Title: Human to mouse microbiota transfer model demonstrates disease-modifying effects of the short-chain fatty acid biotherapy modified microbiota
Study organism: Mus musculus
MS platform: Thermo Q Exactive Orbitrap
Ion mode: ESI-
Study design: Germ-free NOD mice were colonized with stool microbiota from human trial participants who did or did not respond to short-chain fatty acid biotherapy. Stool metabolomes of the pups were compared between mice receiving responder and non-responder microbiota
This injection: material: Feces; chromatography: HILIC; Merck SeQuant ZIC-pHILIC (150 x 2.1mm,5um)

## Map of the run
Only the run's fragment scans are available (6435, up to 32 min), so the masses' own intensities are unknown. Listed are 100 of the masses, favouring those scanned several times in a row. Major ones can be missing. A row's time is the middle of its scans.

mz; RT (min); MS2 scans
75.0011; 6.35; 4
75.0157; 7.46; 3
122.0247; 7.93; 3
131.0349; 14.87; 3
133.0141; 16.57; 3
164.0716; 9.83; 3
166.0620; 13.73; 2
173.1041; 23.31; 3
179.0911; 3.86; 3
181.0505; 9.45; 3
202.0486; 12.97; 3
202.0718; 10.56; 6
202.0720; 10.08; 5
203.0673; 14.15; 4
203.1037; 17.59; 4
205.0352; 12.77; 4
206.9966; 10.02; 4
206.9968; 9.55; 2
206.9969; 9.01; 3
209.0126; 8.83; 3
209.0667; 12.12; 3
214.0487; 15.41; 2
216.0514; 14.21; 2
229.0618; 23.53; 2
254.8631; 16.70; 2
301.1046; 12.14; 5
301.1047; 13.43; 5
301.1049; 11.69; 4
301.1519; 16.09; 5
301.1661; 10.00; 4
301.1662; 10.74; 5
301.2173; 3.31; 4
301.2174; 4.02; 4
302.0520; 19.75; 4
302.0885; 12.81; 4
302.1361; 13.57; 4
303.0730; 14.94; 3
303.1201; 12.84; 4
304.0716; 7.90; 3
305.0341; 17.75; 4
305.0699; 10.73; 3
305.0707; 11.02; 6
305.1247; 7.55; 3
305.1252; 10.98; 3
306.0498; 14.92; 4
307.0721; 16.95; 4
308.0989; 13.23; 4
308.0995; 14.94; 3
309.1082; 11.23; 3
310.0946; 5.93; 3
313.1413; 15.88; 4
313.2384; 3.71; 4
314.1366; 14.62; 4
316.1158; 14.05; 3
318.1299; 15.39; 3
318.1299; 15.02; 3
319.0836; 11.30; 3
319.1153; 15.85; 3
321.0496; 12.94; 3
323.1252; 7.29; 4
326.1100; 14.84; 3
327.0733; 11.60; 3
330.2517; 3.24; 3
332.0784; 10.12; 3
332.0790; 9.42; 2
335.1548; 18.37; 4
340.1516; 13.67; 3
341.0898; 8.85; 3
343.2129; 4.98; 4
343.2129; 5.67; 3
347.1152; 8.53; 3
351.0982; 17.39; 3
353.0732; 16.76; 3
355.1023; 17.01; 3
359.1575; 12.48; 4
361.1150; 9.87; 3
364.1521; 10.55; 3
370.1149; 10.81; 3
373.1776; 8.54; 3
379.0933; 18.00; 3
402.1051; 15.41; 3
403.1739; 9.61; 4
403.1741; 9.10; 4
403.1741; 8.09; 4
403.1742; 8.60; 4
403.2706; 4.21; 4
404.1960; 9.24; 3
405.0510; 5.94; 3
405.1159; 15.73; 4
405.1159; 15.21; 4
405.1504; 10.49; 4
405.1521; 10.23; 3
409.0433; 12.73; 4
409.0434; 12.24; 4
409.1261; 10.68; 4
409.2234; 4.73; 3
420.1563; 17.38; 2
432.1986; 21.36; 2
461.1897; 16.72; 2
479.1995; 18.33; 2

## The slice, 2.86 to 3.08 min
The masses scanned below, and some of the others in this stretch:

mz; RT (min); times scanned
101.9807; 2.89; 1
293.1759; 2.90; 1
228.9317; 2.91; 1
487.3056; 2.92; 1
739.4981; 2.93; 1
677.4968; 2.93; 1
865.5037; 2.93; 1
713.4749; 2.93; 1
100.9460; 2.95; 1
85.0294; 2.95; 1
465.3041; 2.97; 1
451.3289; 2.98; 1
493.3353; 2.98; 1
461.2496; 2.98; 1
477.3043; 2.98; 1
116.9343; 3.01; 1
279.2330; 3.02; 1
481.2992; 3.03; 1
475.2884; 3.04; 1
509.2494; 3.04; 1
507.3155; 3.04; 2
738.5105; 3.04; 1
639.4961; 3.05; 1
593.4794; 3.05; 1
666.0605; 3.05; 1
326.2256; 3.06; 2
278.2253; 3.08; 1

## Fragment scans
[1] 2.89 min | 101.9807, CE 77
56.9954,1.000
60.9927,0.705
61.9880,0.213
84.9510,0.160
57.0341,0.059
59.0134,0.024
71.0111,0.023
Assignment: Probably not a sample metabolite as such: salt cluster ion, HNO4Na-. Confidence 0.96.

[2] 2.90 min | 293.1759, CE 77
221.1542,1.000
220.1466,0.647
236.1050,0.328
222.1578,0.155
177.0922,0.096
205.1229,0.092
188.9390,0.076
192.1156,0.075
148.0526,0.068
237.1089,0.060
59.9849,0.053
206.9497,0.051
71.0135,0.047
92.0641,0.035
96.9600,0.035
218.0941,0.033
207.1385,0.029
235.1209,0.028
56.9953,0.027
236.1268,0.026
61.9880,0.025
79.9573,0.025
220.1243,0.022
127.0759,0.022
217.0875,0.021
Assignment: C17H25O4-; most likely C17H26O4 as [M-H]-. No structure assigned. Confidence 0.94.
Possible structures for C17H26O4 [M-H]- (probability):
- CC(C)(C)C1=CC(O)(CCC(=O)O)C=C(C(C)(C)C)C1=O, p=33%
- 2-(3,5-ditert-butyl-4-hydroxyphenoxy)propanoic acid, CC(Oc1cc(C(C)(C)C)c(O)c(C(C)(C)C)c1)C(=O)O, p=10%
- not listed, p=57%
Annotated peaks:
- 71.0135 C3H3O2-
- 177.0922 C11H13O2-
- 205.1229 C13H17O2- (C4H8O2 lost)
- 220.1466 C14H20O2-•
- 221.1542 C14H21O2- (C3H4O2 lost)
- 236.1050 C13H16O4-•

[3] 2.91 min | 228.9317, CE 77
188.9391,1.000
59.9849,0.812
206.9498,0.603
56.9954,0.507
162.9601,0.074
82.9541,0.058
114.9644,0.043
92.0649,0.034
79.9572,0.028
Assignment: Reads as inorganic or metal-containing ion. Confidence 0.80.

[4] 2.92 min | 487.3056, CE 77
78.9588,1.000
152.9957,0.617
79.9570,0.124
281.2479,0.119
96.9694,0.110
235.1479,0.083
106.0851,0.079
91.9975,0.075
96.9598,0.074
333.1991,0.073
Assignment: Ranked ion formulas (unconfirmed): C23H44N4O5P- 0.12.

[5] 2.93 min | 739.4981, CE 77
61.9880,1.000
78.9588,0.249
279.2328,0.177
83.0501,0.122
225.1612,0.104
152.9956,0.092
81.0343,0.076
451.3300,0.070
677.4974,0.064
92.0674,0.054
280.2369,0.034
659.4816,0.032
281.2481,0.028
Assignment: Low-mass fragments fit 83.0501 C5H7O-, 81.0343 C5H5O-.

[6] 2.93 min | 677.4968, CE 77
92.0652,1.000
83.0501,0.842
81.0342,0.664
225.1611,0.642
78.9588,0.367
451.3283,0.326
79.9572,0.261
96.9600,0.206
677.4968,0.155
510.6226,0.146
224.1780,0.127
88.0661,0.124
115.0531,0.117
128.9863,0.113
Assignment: Low-mass fragments fit 83.0501 C5H7O-, 81.0342 C5H5O-.

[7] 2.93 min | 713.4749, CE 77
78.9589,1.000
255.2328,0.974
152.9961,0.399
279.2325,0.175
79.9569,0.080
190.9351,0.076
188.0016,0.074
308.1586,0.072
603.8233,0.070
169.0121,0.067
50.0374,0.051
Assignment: Likely the lipid PA 36:3;O (C39H71O9P, [M-H]-). Confidence 0.86.
Annotated peaks:
- 78.9589 O3P-
- 152.9961 C3H6O5P-
- 255.2328 C16H31O2-
- 279.2325 C18H31O2-

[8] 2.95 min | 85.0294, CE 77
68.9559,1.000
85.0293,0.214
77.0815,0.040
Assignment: Ion formula C4H5O2-; adduct and structure open. This ion alone may not settle the call. The spectrum may be mixed.

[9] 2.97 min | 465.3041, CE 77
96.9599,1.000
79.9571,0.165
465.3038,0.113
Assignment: Tentatively cholesterol sulfate, CC(C)CCCC(C)C1CCC2C3CC=C4CC(OS(=O)(=O)O)CCC4(C)C3CCC12C (C27H46O4S, [M-H]-). Confidence 0.52. Likely class: Steroids and steroid derivatives.
Possible structures for C27H46O4S [M-H]- (probability):
- cholesterol sulfate, CC(C)CCCC(C)C1CCC2C3CC=C4CC(OS(=O)(=O)O)CCC4(C)C3CCC12C, p=52%
- not listed, p=48%
Annotated peaks:
- 96.9599 HO4S-
- 465.3038 C27H45O4S- precursor

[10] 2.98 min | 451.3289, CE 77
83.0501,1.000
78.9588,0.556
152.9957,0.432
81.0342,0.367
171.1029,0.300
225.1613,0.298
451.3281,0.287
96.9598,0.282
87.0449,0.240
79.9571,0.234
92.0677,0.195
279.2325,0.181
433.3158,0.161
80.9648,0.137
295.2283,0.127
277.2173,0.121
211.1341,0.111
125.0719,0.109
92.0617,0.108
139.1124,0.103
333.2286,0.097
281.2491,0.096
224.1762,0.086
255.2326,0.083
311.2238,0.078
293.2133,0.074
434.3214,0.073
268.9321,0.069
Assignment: Low-mass fragments fit 171.1029 C9H15O3-, 139.1124 C9H15O-, 125.0719 C6H9N2O-, 87.0449 C4H7O2-, 83.0501 C5H7O-, 81.0342 C5H5O-.

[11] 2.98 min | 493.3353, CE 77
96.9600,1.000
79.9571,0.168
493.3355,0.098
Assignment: [M-H]- of C29H50O4S; probably beta-Sitosteryl sulfate, CCC(CCC(C)C1CCC2C3CC=C4CC(OS(=O)(=O)O)CCC4(C)C3CCC12C)C(C)C or a near isomer. Confidence 0.72.
Possible structures for C29H50O4S [M-H]- (probability):
- beta-Sitosteryl sulfate, CCC(CCC(C)C1CCC2C3CC=C4CC(OS(=O)(=O)O)CCC4(C)C3CCC12C)C(C)C, p=20%
- not listed, p=80%
Annotated peaks:
- 96.9600 HO4S-
- 493.3355 C29H49O4S- precursor

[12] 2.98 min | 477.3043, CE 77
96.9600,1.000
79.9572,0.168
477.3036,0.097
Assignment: [M-H]- of C28H46O4S; probably CC(C)C(C)C=CC(C)C1CCC2C3CC=C4CC(OS(=O)(=O)O)CCC4(C)C3CCC12C or a near isomer. Confidence 0.86.
Possible structures for C28H46O4S [M-H]- (probability):
- CC(C)C(C)C=CC(C)C1CCC2C3CC=C4CC(OS(=O)(=O)O)CCC4(C)C3CCC12C, p=32%
- C=CC(C)CCCC(C)C1CCC2C3CC=C4CC(OS(=O)(=O)O)CCC4(C)C3CCC12C, p=4%
- not listed, p=64%
Annotated peaks:
- 96.9600 HO4S-
- 477.3036 C28H45O4S- precursor

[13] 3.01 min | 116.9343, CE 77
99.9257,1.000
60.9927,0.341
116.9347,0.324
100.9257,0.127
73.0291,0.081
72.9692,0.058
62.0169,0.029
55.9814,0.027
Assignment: Reads as inorganic or metal-containing ion. Confidence 0.80. The spectrum may be mixed.

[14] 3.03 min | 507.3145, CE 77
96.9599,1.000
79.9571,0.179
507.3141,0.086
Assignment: C29H47O5S-; most likely C29H48O5S as [M-H]-. No structure assigned. Confidence 0.98.
Annotated peaks:
- 96.9599 HO4S-
- 507.3141 C29H47O5S- precursor

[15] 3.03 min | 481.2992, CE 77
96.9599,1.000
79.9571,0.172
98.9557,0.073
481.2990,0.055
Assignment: [M-H]- of C27H46O5S; a weak lead is larsucosterol, CC(CCCC(C)(C)O)C1CCC2C3CC=C4CC(OS(=O)(=O)O)CCC4(C)C3CCC12C or something close to it. Confidence 0.52.
Possible structures for C27H46O5S [M-H]- (probability):
- larsucosterol, CC(CCCC(C)(C)O)C1CCC2C3CC=C4CC(OS(=O)(=O)O)CCC4(C)C3CCC12C, p=27%
- CC(C)CCCC(C)C1CCC2C3CC4OC45CC(OS(=O)(=O)O)CCC5(C)C3CCC12C, p=15%
- hydroxycholesterol 24-sulfate, CC(C)C(CCC(C)C1CCC2C3CC=C4CC(O)CCC4(C)C3CCC12C)OS(=O)(=O)O, p=12%
- hydroxycholesterol 3-sulfate, CC(C)C(O)CCC(C)C1CCC2C3CC=C4CC(OS(=O)(=O)O)CCC4(C)C3CCC12C, p=6%
- not listed, p=40%
Annotated peaks:
- 96.9599 HO4S-
- 481.2990 C27H45O5S- precursor

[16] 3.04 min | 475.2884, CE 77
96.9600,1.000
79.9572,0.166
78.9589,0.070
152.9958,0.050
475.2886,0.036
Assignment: Tentative composition C28H43O4S-. Confidence 0.56.
Possible structures for C28H44O4S [M-H]- (probability):
- C=C1CCC(OS(=O)(=O)O)CC1=CC=C1CCCC2(C)C1CCC2C(C)C=CC(C)C(C)C, p=44%
- not listed, p=56%
Annotated peaks:
- 96.9600 HO4S-
- 475.2886 C28H43O4S- precursor

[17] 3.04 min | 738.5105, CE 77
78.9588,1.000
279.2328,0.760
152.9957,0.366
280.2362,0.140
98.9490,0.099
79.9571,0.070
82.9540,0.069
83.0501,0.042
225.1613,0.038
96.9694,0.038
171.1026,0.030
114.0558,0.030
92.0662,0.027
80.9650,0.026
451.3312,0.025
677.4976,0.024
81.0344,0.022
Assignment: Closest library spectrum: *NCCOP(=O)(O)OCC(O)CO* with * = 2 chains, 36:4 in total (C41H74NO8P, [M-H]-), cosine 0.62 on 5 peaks; too weak to name it.

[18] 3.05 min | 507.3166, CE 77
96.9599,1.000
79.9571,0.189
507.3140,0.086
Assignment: C29H47O5S-; most likely C29H48O5S as [M-H]-. No structure assigned. Confidence 0.98.
Annotated peaks:
- 96.9599 HO4S-
- 507.3140 C29H47O5S- precursor

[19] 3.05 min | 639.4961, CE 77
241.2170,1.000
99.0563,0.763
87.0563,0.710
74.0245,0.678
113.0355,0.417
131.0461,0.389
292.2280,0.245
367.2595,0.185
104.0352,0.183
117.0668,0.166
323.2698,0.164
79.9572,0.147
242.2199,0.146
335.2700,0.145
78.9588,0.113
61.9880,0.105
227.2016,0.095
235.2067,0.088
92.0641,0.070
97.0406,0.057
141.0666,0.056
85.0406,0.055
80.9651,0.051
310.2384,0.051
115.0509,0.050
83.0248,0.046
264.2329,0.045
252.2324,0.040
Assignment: Ion formula C36H67N2O7-; adduct and structure open. Confidence 1.00.
Annotated peaks:
- 74.0245 C2H4NO2-
- 83.0248 C3H3N2O-
- 85.0406 C3H5N2O-
- 87.0563 C3H7N2O-
- 97.0406 C4H5N2O-
- 99.0563 C4H7N2O-
- 104.0352 C3H6NO3-
- 113.0355 C4H5N2O2-
- 115.0509 C4H7N2O2-
- 117.0668 C4H9N2O2-
- 131.0461 C4H7N2O3-
- 141.0666 C6H9N2O2-
- 227.2016 C14H27O2-
- 235.2067 C16H27O-
- 241.2170 C15H29O2-
- 264.2329 C17H30NO-
- 292.2280 C18H30NO2-
- 310.2384 C18H32NO3-
- 323.2698 C19H35N2O2-
- 335.2700 C20H35N2O2-
- 367.2595 C20H35N2O4-

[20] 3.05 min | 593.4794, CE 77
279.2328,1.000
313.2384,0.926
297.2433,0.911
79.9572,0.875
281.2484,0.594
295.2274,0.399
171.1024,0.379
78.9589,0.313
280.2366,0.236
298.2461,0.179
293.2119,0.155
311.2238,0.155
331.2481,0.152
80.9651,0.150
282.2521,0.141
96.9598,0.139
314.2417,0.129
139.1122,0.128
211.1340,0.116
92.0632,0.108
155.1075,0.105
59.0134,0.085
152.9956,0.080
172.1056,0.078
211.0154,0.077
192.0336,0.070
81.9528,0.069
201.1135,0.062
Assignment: Tentative composition C36H65O6-. Confidence 0.78. Likely class: Fatty Acyls.
Annotated peaks:
- 59.0134 C2H3O2-
- 92.0632 C7H8-•
- 139.1122 C9H15O-
- 155.1075 C9H15O2-
- 171.1024 C9H15O3-
- 201.1135 C10H17O4-
- 211.1340 C12H19O3-
- 279.2328 C18H31O2-
- 281.2484 C18H33O2-
- 293.2119 C18H29O3-
- 295.2274 C18H31O3-
- 297.2433 C18H33O3-
- 313.2384 C18H33O4-
- 331.2481 C18H35O5-

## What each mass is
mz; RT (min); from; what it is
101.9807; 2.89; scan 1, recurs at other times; probably a salt cluster ion (perhaps background, or a peak's tail)
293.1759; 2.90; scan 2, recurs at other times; probably C17H26O4 [M-H]- (perhaps background, or a peak's tail)
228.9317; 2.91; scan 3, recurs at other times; probably an inorganic or metal-containing ion (perhaps background, or a peak's tail)
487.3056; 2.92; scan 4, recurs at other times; unlabelled (perhaps background, or a peak's tail)
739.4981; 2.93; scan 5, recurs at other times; unlabelled (perhaps background, or a peak's tail)
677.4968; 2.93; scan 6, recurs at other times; unlabelled (perhaps background, or a peak's tail)
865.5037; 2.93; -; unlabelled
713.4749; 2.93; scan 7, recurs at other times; likely PA 36:3;O, C39H71O9P [M-H]- (perhaps background, or a peak's tail)
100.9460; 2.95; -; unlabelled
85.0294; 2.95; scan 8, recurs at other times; probably C4H5O2- (the spectrum may be mixed) (perhaps background, or a peak's tail)
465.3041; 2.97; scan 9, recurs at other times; tentatively cholesterol sulfate, C27H46O4S [M-H]- (perhaps background, or a peak's tail)
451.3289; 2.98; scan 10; unlabelled
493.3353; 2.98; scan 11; likely beta-Sitosteryl sulfate or an isomer, C29H50O4S [M-H]-
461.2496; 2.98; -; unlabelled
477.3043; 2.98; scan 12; likely CC(C)C(C)C=CC(C)C1CCC2C3CC=C4CC(OS(=O)(=O)O)CCC4(C)C3CCC12C or an isomer, C28H46O4S [M-H]-
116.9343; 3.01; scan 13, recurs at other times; probably an inorganic or metal-containing ion (perhaps background, or a peak's tail)
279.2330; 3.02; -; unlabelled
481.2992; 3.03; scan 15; tentatively larsucosterol or an isomer, C27H46O5S [M-H]-
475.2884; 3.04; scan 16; tentatively C28H43O4S-
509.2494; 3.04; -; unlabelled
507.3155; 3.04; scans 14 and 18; probably C29H48O5S [M-H]-
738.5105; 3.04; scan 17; unlabelled
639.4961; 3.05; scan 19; C36H67N2O7-
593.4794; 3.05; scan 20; tentatively C36H65O6-
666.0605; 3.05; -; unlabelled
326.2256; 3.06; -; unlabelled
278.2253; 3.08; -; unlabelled